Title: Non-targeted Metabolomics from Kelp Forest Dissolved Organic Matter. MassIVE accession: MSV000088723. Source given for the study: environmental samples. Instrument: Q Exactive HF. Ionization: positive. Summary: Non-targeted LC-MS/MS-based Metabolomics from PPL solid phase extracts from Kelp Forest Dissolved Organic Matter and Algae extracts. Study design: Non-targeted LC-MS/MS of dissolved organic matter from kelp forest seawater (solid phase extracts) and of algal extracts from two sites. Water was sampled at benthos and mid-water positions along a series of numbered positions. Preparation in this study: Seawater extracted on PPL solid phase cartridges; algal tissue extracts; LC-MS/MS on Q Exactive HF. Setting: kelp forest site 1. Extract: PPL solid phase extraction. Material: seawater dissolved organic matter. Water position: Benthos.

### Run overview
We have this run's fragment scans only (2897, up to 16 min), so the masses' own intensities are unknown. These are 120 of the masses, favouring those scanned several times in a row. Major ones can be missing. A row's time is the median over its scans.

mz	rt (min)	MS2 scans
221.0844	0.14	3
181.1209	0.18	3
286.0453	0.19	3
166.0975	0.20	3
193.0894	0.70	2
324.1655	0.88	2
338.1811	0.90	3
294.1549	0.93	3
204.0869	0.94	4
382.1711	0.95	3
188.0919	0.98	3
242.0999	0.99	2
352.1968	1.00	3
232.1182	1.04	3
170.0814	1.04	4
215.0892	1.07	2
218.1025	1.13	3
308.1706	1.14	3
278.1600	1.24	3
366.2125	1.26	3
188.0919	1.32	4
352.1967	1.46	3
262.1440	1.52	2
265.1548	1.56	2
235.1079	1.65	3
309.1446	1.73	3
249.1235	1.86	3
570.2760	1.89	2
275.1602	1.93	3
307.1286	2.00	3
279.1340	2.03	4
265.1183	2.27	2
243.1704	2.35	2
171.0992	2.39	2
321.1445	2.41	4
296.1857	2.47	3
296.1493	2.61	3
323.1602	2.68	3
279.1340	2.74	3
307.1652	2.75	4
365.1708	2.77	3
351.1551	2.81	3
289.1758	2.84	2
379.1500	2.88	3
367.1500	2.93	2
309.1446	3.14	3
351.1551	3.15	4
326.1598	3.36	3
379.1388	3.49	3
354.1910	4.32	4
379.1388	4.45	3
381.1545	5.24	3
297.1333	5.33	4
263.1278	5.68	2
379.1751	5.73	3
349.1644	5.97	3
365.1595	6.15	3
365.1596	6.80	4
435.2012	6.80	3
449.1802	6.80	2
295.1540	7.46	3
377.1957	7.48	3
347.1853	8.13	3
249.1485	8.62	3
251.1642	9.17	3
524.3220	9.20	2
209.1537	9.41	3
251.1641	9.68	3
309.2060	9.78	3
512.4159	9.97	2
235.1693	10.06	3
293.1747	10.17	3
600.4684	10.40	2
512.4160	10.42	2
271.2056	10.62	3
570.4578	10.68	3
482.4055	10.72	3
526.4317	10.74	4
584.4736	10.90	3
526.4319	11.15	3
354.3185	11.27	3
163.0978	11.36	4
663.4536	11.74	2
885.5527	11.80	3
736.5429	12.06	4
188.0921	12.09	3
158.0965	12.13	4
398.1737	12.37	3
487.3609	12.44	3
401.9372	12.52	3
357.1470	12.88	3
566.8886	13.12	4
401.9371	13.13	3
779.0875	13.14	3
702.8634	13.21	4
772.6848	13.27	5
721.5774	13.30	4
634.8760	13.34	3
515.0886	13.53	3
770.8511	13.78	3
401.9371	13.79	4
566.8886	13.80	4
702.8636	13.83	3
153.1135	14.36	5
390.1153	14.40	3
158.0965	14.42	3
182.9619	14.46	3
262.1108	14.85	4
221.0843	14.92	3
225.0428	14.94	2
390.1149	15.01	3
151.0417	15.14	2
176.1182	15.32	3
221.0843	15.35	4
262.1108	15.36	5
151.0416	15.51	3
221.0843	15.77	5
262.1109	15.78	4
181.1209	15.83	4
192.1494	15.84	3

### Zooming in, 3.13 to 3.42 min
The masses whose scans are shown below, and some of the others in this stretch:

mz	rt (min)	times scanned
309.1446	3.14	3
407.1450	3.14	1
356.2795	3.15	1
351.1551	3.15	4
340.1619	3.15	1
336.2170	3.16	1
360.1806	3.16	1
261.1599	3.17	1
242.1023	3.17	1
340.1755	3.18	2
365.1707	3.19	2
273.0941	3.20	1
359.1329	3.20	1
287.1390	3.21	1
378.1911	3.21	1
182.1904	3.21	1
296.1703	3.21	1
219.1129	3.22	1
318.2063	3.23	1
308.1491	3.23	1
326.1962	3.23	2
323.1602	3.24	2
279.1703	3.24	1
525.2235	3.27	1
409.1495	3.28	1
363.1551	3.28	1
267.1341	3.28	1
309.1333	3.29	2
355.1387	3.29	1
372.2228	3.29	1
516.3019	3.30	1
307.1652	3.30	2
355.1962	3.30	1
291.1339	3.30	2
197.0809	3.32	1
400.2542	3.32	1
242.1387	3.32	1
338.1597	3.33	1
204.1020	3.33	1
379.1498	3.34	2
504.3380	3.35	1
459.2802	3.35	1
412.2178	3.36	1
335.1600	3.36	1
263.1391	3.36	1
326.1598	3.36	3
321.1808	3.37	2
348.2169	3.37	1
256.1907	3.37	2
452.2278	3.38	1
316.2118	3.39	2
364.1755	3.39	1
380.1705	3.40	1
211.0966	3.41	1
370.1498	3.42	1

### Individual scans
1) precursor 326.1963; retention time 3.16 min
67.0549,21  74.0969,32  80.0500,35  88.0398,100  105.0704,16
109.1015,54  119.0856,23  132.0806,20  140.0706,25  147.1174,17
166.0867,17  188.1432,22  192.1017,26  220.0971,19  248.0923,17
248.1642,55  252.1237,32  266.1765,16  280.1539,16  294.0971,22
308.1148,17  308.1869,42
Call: C17H28NO5+; most likely C17H27NO5 as [M+H]+. No structure assigned. Confidence 0.94.
Annotated peaks: 67.0549 = C5H7+ | 74.0969 = C4H12N+ | 80.0500 = C5H6N+ | 88.0398 = C3H6NO2+ | 105.0704 = C8H9+ | 109.1015 = C8H13+ | 119.0856 = C9H11+ | 132.0806 = C9H10N+ | 140.0706 = C7H10NO2+ | 147.1174 = C11H15+ | 166.0867 = C9H12NO2+ | 188.1432 = C13H18N+ | 192.1017 = C11H14NO2+ | 248.1642 = C15H22NO2+ | 252.1237 = C13H18NO4+ | 266.1765 = C15H24NO3+ | 280.1539 = C15H22NO4+ | 308.1869 = C17H26NO4+

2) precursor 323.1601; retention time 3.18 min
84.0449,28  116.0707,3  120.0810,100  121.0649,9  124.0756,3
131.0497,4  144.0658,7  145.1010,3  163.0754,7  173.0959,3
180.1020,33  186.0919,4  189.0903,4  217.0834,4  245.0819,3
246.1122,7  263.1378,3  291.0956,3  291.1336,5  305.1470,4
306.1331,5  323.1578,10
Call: C16H23N2O5+; most likely C16H22N2O5 as [M+H]+. No structure assigned. Confidence 0.96. Likely class: Carboxylic acids and derivatives.
Annotated peaks: 84.0449 = C4H6NO+ | 120.0810 = C8H10N+ | 121.0649 = C8H9O+ | 131.0497 = C9H7O+ | 144.0658 = C6H10NO3+ | 163.0754 = C10H11O2+ | 180.1020 = C10H14NO2+ | 186.0919 = C12H12NO+ | 246.1122 = C14H16NO3+ | 291.1336 = C15H19N2O4+ | 323.1578 = C16H23N2O5+ (precursor)
Chance of each structure for C16H22N2O5 [M+H]+: COC(=O)C(N)CCC(=O)NC(Cc1ccccc1)C(=O)OC (in silico), p=0.19 | something else, p=0.81

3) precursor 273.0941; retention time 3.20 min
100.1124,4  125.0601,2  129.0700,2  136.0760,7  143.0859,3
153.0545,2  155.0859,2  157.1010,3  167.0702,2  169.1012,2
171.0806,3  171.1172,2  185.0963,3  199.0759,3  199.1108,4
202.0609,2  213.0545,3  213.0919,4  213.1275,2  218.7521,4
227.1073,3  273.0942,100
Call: Low-mass fragments fit 171.1172 C13H15+, 169.1012 C13H13+, 155.0859 C12H11+, 143.0859 C11H11+, 136.0760 C8H10NO+, 129.0700 C10H9+. Commonly read as 136.0760 (tyrosine immonium), though other structures fit. No formula scored well. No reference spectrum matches.

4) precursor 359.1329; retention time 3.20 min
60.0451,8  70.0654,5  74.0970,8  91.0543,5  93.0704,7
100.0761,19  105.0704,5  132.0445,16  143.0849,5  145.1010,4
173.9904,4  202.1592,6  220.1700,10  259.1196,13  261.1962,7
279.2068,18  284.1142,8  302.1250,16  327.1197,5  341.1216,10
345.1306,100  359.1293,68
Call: Low-mass fragments fit 105.0704 C8H9+, 100.0761 C5H10NO+, 93.0704 C7H9+, 74.0970 C4H12N+. Formula candidates: C16H28BrN2O2+, score 0.15. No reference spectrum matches.

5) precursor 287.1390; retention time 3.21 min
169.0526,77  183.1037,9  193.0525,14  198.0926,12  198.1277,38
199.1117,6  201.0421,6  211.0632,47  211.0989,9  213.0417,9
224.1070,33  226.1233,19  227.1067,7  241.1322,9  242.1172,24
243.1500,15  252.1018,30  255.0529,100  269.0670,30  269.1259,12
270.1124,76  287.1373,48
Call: The ion is C16H19N2O3+. Confidence 0.98.
Annotated peaks: 169.0526 = C11H7NO+• | 193.0525 = C13H7NO+• | 198.0926 = C13H12NO+ | 198.1277 = C14H16N+ | 199.1117 = C14H15O+ | 211.0632 = C13H9NO2+• | 224.1070 = C15H14NO+ | 226.1233 = C15H16NO+ | 227.1067 = C15H15O2+ | 242.1172 = C15H16NO2+ | 243.1500 = C15H19N2O+ | 252.1018 = C16H14NO2+ | 270.1124 = C16H16NO3+ | 287.1373 = C16H19N2O3+ (precursor)

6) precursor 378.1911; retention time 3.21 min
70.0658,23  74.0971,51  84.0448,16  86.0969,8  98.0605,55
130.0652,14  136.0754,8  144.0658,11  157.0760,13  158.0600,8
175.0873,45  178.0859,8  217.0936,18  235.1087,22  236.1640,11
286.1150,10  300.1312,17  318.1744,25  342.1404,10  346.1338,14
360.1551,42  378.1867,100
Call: Low-mass fragments fit 158.0600 C10H8NO+, 157.0760 C10H9N2+, 144.0658 C6H10NO3+, 130.0652 C9H8N+, 98.0605 C5H8NO+, 86.0969 C5H12N+, 84.0448 C4H6NO+. Commonly read as 130.0652 (indole methylene), 84.0448 (glutamate or glutamine fragment), though other structures fit. No formula scored well. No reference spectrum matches.

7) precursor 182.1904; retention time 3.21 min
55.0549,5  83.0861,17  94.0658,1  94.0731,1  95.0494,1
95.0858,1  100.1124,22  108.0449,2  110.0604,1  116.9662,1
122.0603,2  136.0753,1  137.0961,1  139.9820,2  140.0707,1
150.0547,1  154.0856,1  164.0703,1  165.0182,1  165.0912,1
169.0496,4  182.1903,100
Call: The ion is C12H24N+. Confidence 1.00.
Annotated peaks: 55.0549 = C4H7+ | 83.0861 = C6H11+ | 100.1124 = C6H14N+ | 182.1903 = C12H24N+ (precursor)

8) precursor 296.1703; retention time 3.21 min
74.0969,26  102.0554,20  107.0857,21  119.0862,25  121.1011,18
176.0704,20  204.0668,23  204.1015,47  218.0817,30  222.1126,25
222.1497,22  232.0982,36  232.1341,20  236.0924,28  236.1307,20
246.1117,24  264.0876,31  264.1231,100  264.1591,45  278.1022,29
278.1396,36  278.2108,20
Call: Low-mass fragments fit 119.0862 C9H11+, 102.0554 C4H8NO2+, 74.0969 C4H12N+. No formula scored well. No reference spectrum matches.

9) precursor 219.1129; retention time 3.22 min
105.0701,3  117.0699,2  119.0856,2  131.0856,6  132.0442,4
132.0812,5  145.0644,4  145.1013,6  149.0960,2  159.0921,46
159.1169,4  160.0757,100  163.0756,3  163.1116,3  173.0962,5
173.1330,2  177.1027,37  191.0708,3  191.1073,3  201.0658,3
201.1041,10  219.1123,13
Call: [M+H]+ of C12H14N2O2; a weak lead is N-Acetylserotonin, CC(=O)NCCc1c[nH]c2ccc(O)cc12 or something close to it. Confidence 0.53.
Annotated peaks: 131.0856 = C10H11+ | 132.0812 = C9H10N+ | 145.0644 = C10H9O+ | 145.1013 = C11H13+ | 159.0921 = C10H11N2+ | 160.0757 = C10H10NO+ | 177.1027 = C10H13N2O+ | 219.1123 = C12H15N2O2+ (precursor)
Chance of each structure for C12H14N2O2 [M+H]+: N-Acetylserotonin, CC(=O)NCCc1c[nH]c2ccc(O)cc12, p=0.10 | N-[2-(2-oxo-1,3-dihydroindol-3-yl)ethyl]acetamide, CC(=O)NCCC1C(=O)Nc2ccccc21, p=0.09 | 1-acetyl-1,2,3,3a,8,8ahexahydropyrrolo[2,3-b]indol-3a-ol, CC(=O)N1CCC2(O)c3ccccc3NC12, p=0.04 | something else, p=0.77

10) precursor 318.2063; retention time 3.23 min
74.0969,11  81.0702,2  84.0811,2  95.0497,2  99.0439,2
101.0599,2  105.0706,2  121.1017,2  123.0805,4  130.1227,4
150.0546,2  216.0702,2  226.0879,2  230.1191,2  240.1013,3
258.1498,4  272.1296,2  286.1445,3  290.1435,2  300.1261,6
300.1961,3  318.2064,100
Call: The ion is C19H28NO3+. Confidence 0.98.
Annotated peaks: 74.0969 = C4H12N+ | 81.0702 = C6H9+ | 84.0811 = C5H10N+ | 95.0497 = C6H7O+ | 99.0439 = C5H7O2+ | 101.0599 = C5H9O2+ | 105.0706 = C8H9+ | 121.1017 = C9H13+ | 123.0805 = C8H11O+ | 130.1227 = C7H16NO+ | 150.0546 = C8H8NO2+ | 258.1498 = C16H20NO2+ | 300.1961 = C19H26NO2+ | 318.2064 = C19H28NO3+ (precursor)

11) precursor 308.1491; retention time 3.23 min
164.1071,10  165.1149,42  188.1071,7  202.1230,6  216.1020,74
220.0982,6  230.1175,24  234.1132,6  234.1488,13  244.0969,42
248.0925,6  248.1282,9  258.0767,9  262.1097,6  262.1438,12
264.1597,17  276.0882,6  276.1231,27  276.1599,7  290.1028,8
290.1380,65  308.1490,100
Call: The ion is C16H22NO5+. Confidence 1.00.
Annotated peaks: 164.1071 = C10H14NO+ | 165.1149 = C10H15NO+• | 188.1071 = C12H14NO+ | 202.1230 = C13H16NO+ | 216.1020 = C13H14NO2+ | 220.0982 = C12H14NO3+ | 230.1175 = C14H16NO2+ | 234.1132 = C13H16NO3+ | 234.1488 = C14H20NO2+ | 244.0969 = C14H14NO3+ | 248.0925 = C13H14NO4+ | 248.1282 = C14H18NO3+ | 262.1438 = C15H20NO3+ | 264.1597 = C15H22NO3+ | 276.1231 = C15H18NO4+ | 308.1490 = C16H22NO5+ (precursor)

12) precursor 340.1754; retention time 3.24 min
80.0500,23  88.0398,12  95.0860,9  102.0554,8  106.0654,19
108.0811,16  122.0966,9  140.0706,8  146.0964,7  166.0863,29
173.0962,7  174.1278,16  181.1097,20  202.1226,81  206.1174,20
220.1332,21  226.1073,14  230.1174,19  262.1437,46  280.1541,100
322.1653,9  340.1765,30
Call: C17H26NO6+; most likely C17H25NO6 as [M+H]+. No structure assigned. Confidence 0.92. Likely class: Carboxylic acids and derivatives.
Annotated peaks: 80.0500 = C5H6N+ | 88.0398 = C3H6NO2+ | 95.0860 = C7H11+ | 102.0554 = C4H8NO2+ | 106.0654 = C7H8N+ | 108.0811 = C7H10N+ | 122.0966 = C8H12N+ | 140.0706 = C7H10NO2+ | 146.0964 = C10H12N+ | 166.0863 = C9H12NO2+ | 173.0962 = C12H13O+ | 174.1278 = C12H16N+ | 181.1097 = C10H15NO2+• | 202.1226 = C13H16NO+ | 206.1174 = C12H16NO2+ | 220.1332 = C13H18NO2+ | 226.1073 = C11H16NO4+ | 230.1174 = C14H16NO2+ | 262.1437 = C15H20NO3+ | 280.1541 = C15H22NO4+ | 322.1653 = C17H24NO5+ | 340.1765 = C17H26NO6+ (precursor)

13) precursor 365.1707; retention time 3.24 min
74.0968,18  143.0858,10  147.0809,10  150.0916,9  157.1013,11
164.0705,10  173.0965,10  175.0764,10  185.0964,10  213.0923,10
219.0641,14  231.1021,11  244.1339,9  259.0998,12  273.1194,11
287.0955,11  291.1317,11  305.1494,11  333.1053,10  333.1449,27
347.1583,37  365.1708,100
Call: Tentative composition C18H25N2O6+. This scan alone may not settle the call. Confidence 0.84.
Annotated peaks: 74.0968 = C4H12N+ | 143.0858 = C11H11+ | 147.0809 = C10H11O+ | 150.0916 = C9H12NO+ | 157.1013 = C12H13+ | 164.0705 = C9H10NO2+ | 173.0965 = C12H13O+ | 175.0764 = C11H11O2+ | 185.0964 = C13H13O+ | 213.0923 = C14H13O2+ | 231.1021 = C14H15O3+ | 244.1339 = C15H18NO2+ | 305.1494 = C16H21N2O4+ | 333.1449 = C17H21N2O5+ | 365.1708 = C18H25N2O6+ (precursor)

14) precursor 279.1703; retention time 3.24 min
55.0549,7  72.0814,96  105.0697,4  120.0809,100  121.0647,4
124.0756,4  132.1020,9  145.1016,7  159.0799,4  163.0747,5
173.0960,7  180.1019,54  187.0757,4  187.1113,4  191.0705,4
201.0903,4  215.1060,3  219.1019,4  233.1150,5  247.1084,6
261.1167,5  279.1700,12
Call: [M+H]+ of C15H22N2O3; a weak lead is COC(=O)C(Cc1ccccc1)NC(=O)C(N)C(C)C or something close to it. Confidence 0.56.
Annotated peaks: 55.0549 = C4H7+ | 72.0814 = C4H10N+ | 120.0809 = C8H10N+ | 121.0647 = C8H9O+ | 124.0756 = C7H10NO+ | 132.1020 = C6H14NO2+ | 145.1016 = C11H13+ | 159.0799 = C11H11O+ | 163.0747 = C10H11O2+ | 173.0960 = C12H13O+ | 180.1019 = C10H14NO2+ | 279.1700 = C15H23N2O3+ (precursor)

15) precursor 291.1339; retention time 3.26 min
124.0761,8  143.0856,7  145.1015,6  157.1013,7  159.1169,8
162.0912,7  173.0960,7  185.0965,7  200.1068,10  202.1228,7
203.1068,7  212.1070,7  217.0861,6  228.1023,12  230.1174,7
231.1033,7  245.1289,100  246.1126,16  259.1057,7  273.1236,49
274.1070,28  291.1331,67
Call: The ion is C15H19N2O4+. Confidence 0.99.
Annotated peaks: 124.0761 = C7H10NO+ | 143.0856 = C11H11+ | 145.1015 = C11H13+ | 157.1013 = C12H13+ | 159.1169 = C12H15+ | 162.0912 = C10H12NO+ | 173.0960 = C12H13O+ | 185.0965 = C13H13O+ | 200.1068 = C13H14NO+ | 202.1228 = C13H16NO+ | 203.1068 = C13H15O2+ | 212.1070 = C14H14NO+ | 217.0861 = C13H13O3+ | 228.1023 = C14H14NO2+ | 230.1174 = C14H16NO2+ | 245.1289 = C14H17N2O2+ | 246.1126 = C14H16NO3+ | 273.1236 = C15H17N2O3+ | 274.1070 = C15H16NO4+ | 291.1331 = C15H19N2O4+ (precursor)

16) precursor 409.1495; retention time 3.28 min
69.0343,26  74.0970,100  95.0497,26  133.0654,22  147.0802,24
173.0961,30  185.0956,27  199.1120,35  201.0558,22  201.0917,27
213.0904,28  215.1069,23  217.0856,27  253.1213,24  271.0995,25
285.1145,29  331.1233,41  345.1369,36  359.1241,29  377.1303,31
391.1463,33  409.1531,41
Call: Low-mass fragments fit 173.0961 C12H13O+, 95.0497 C6H7O+, 74.0970 C4H12N+. No formula scored well. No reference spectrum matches.

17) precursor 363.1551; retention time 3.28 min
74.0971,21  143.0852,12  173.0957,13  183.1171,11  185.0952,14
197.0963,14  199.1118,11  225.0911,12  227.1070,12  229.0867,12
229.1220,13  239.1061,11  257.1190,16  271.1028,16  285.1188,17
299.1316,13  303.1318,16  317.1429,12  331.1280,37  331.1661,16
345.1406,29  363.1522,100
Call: No formula scored well. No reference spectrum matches.

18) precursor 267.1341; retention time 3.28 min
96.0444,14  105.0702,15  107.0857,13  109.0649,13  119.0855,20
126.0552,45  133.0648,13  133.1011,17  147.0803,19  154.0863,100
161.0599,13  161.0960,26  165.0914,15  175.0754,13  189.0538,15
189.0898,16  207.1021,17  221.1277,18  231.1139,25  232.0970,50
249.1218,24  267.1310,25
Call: Tentative composition C13H19N2O4+. This scan alone may not settle the call. Confidence 0.77.
Annotated peaks: 96.0444 = C5H6NO+ | 105.0702 = C8H9+ | 107.0857 = C8H11+ | 109.0649 = C7H9O+ | 119.0855 = C9H11+ | 126.0552 = C6H8NO2+ | 133.0648 = C9H9O+ | 133.1011 = C10H13+ | 147.0803 = C10H11O+ | 154.0863 = C8H12NO2+ | 161.0599 = C10H9O2+ | 161.0960 = C11H13O+ | 165.0914 = C10H13O2+ | 175.0754 = C11H11O2+ | 207.1021 = C12H15O3+ | 231.1139 = C13H15N2O2+ | 232.0970 = C13H14NO3+

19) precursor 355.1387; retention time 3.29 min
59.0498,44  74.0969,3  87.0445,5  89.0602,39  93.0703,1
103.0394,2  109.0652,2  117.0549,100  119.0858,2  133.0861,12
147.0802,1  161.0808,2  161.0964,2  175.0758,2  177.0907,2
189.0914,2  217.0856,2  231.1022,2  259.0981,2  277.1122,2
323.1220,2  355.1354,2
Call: The ion is C17H23O8+. Confidence 0.96.
Annotated peaks: 59.0498 = C3H7O+ | 87.0445 = C4H7O2+ | 89.0602 = C4H9O2+ | 117.0549 = C5H9O3+ | 133.0861 = C6H13O3+ | 355.1354 = C17H23O8+ (precursor)

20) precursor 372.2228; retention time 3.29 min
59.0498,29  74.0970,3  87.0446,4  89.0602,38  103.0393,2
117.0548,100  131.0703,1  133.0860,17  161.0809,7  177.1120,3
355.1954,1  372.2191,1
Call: [M+NH4]+ of C15H30O9; best candidate, uncertain: COC(=O)COCCOCCOCCOCCOCCOCCO. Confidence 0.52. Likely class: Carboxylic acids and derivatives.
Annotated peaks: 59.0498 = C3H7O+ | 89.0602 = C4H9O2+ | 117.0548 = C5H9O3+ | 133.0860 = C6H13O3+ | 161.0809 = C7H13O4+ | 372.2191 = C15H34NO9+ (precursor)
Chance of each structure for C15H30O9 [M+NH4]+: COC(=O)COCCOCCOCCOCCOCCOCCO, p=0.52 | O=C(O)CCOCCOCCOCCOCCOCCOCCO, p=0.04 | COCC(=O)OCCOCCOCCOCCOCCOCCO, p=0.04 | something else, p=0.40

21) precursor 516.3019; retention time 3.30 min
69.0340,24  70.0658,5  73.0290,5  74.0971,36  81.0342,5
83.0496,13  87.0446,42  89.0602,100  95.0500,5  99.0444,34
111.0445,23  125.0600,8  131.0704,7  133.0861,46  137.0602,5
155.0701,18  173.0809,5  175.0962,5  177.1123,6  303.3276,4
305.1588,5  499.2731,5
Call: Tentative composition C22H46NO12+. Confidence 0.69.
Annotated peaks: 69.0340 = C4H5O+ | 73.0290 = C3H5O2+ | 81.0342 = C5H5O+ | 83.0496 = C5H7O+ | 87.0446 = C4H7O2+ | 89.0602 = C4H9O2+ | 95.0500 = C6H7O+ | 99.0444 = C5H7O2+ | 111.0445 = C6H7O2+ | 125.0600 = C7H9O2+ | 131.0704 = C6H11O3+ | 133.0861 = C6H13O3+ | 137.0602 = C8H9O2+ | 155.0701 = C8H11O3+ | 173.0809 = C8H13O4+ | 175.0962 = C8H15O4+ | 177.1123 = C8H17O4+

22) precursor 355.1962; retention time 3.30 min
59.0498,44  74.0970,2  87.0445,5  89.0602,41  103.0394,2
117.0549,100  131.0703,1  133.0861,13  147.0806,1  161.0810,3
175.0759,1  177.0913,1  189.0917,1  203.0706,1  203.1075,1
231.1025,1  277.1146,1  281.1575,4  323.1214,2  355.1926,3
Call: Comes out with scan 20, and the two masses fit one molecule, C15H30O9, as [M+NH4]+ there and [M+H]+ here. [M+H]+ of C15H30O9; best candidate, uncertain: COC(=O)COCCOCCOCCOCCOCCOCCO. Confidence 0.61.
Annotated peaks: 59.0498 = C3H7O+ | 87.0445 = C4H7O2+ | 89.0602 = C4H9O2+ | 117.0549 = C5H9O3+ | 133.0861 = C6H13O3+
Chance of each structure for C15H30O9 [M+H]+: COC(=O)COCCOCCOCCOCCOCCOCCO, p=0.61 | something else, p=0.39

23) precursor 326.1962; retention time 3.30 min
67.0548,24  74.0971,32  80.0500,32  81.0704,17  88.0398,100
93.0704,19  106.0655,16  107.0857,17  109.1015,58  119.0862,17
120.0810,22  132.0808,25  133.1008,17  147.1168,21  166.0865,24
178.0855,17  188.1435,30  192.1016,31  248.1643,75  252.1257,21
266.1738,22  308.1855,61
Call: The ion is C17H28NO5+. Confidence 1.00.
Annotated peaks: 67.0548 = C5H7+ | 74.0971 = C4H12N+ | 80.0500 = C5H6N+ | 81.0704 = C6H9+ | 88.0398 = C3H6NO2+ | 93.0704 = C7H9+ | 106.0655 = C7H8N+ | 107.0857 = C8H11+ | 109.1015 = C8H13+ | 119.0862 = C9H11+ | 120.0810 = C8H10N+ | 132.0808 = C9H10N+ | 133.1008 = C10H13+ | 147.1168 = C11H15+ | 166.0865 = C9H12NO2+ | 188.1435 = C13H18N+ | 192.1016 = C11H14NO2+ | 248.1643 = C15H22NO2+ | 308.1855 = C17H26NO4+

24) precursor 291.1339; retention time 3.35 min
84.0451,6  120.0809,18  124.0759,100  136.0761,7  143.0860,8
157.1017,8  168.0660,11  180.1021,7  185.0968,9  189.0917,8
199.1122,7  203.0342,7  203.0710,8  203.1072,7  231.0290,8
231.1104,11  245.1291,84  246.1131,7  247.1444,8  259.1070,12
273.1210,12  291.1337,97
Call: The ion is C15H19N2O4+. Confidence 0.97.
Annotated peaks: 84.0451 = C4H6NO+ | 120.0809 = C8H10N+ | 124.0759 = C7H10NO+ | 136.0761 = C8H10NO+ | 143.0860 = C11H11+ | 157.1017 = C12H13+ | 168.0660 = C8H10NO3+ | 180.1021 = C10H14NO2+ | 185.0968 = C13H13O+ | 189.0917 = C12H13O2+ | 199.1122 = C14H15O+ | 203.0342 = C11H7O4+ | 203.0710 = C12H11O3+ | 203.1072 = C13H15O2+ | 245.1291 = C14H17N2O2+ | 246.1131 = C14H16NO3+ | 247.1444 = C14H19N2O2+ | 291.1337 = C15H19N2O4+ (precursor)

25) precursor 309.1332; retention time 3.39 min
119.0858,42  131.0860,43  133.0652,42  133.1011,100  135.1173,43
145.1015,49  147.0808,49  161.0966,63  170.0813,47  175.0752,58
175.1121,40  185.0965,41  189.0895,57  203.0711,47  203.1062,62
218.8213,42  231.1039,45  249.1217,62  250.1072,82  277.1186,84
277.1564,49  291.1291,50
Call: The ion is C16H21O6+. Confidence 0.92.
Annotated peaks: 119.0858 = C9H11+ | 131.0860 = C10H11+ | 133.0652 = C9H9O+ | 133.1011 = C10H13+ | 135.1173 = C10H15+ | 145.1015 = C11H13+ | 147.0808 = C10H11O+ | 161.0966 = C11H13O+ | 175.0752 = C11H11O2+ | 175.1121 = C12H15O+ | 185.0965 = C13H13O+ | 203.0711 = C12H11O3+ | 203.1062 = C13H15O2+

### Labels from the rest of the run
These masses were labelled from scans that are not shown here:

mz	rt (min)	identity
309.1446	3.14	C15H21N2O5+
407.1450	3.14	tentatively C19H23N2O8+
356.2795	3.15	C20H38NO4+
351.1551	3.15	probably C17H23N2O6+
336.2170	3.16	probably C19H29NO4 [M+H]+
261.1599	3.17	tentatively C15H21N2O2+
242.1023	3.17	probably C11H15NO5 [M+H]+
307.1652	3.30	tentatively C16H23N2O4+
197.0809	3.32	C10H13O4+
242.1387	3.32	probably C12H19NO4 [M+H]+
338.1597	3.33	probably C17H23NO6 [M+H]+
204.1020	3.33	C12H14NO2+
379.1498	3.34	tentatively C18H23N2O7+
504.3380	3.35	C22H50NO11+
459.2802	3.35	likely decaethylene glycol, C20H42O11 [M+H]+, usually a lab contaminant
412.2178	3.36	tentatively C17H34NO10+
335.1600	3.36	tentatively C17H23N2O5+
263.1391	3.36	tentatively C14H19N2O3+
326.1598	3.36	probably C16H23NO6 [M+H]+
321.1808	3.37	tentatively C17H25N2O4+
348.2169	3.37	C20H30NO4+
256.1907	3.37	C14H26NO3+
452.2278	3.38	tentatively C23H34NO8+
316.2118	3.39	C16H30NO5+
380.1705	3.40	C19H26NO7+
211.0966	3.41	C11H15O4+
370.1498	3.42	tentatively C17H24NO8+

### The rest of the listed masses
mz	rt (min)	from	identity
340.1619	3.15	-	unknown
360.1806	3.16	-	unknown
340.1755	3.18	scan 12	probably C17H25NO6 [M+H]+
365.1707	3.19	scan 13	tentatively C18H25N2O6+
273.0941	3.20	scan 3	unknown
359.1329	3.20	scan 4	unknown
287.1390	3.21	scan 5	C16H19N2O3+
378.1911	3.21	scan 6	unknown
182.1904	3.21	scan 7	C12H24N+
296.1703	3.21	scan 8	unknown
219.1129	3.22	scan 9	tentatively N-Acetylserotonin or an isomer, C12H14N2O2 [M+H]+
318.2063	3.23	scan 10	C19H28NO3+
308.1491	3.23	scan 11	C16H22NO5+
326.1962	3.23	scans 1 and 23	probably C17H27NO5 [M+H]+
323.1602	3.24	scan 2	probably C16H22N2O5 [M+H]+
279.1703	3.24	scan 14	tentatively COC(=O)C(Cc1ccccc1)NC(=O)C(N)C(C)C or an isomer, C15H22N2O3 [M+H]+
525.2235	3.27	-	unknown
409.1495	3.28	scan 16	unknown
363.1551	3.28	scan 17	unknown
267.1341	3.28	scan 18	tentatively C13H19N2O4+
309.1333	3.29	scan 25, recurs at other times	C16H21O6+ (perhaps background, or a peak's tail)
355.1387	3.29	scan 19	C17H23O8+
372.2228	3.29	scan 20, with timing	probably [M+NH4]+ of the molecule that gives 355.1962 (tentatively COC(=O)COCCOCCOCCOCCOCCOCCO), usually a lab contaminant
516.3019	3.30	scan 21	tentatively C22H46NO12+
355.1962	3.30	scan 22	tentatively COC(=O)COCCOCCOCCOCCOCCOCCO, C15H30O9 [M+H]+, usually a lab contaminant
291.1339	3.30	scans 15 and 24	C15H19N2O4+
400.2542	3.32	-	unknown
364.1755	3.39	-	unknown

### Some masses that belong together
- At 3.30 min, 2 masses probably come from one molecule, tentatively COC(=O)COCCOCCOCCOCCOCCOCCO (C15H30O9), usually a lab contaminant: 355.1962 [M+H]+ and 372.2228 [M+NH4]+.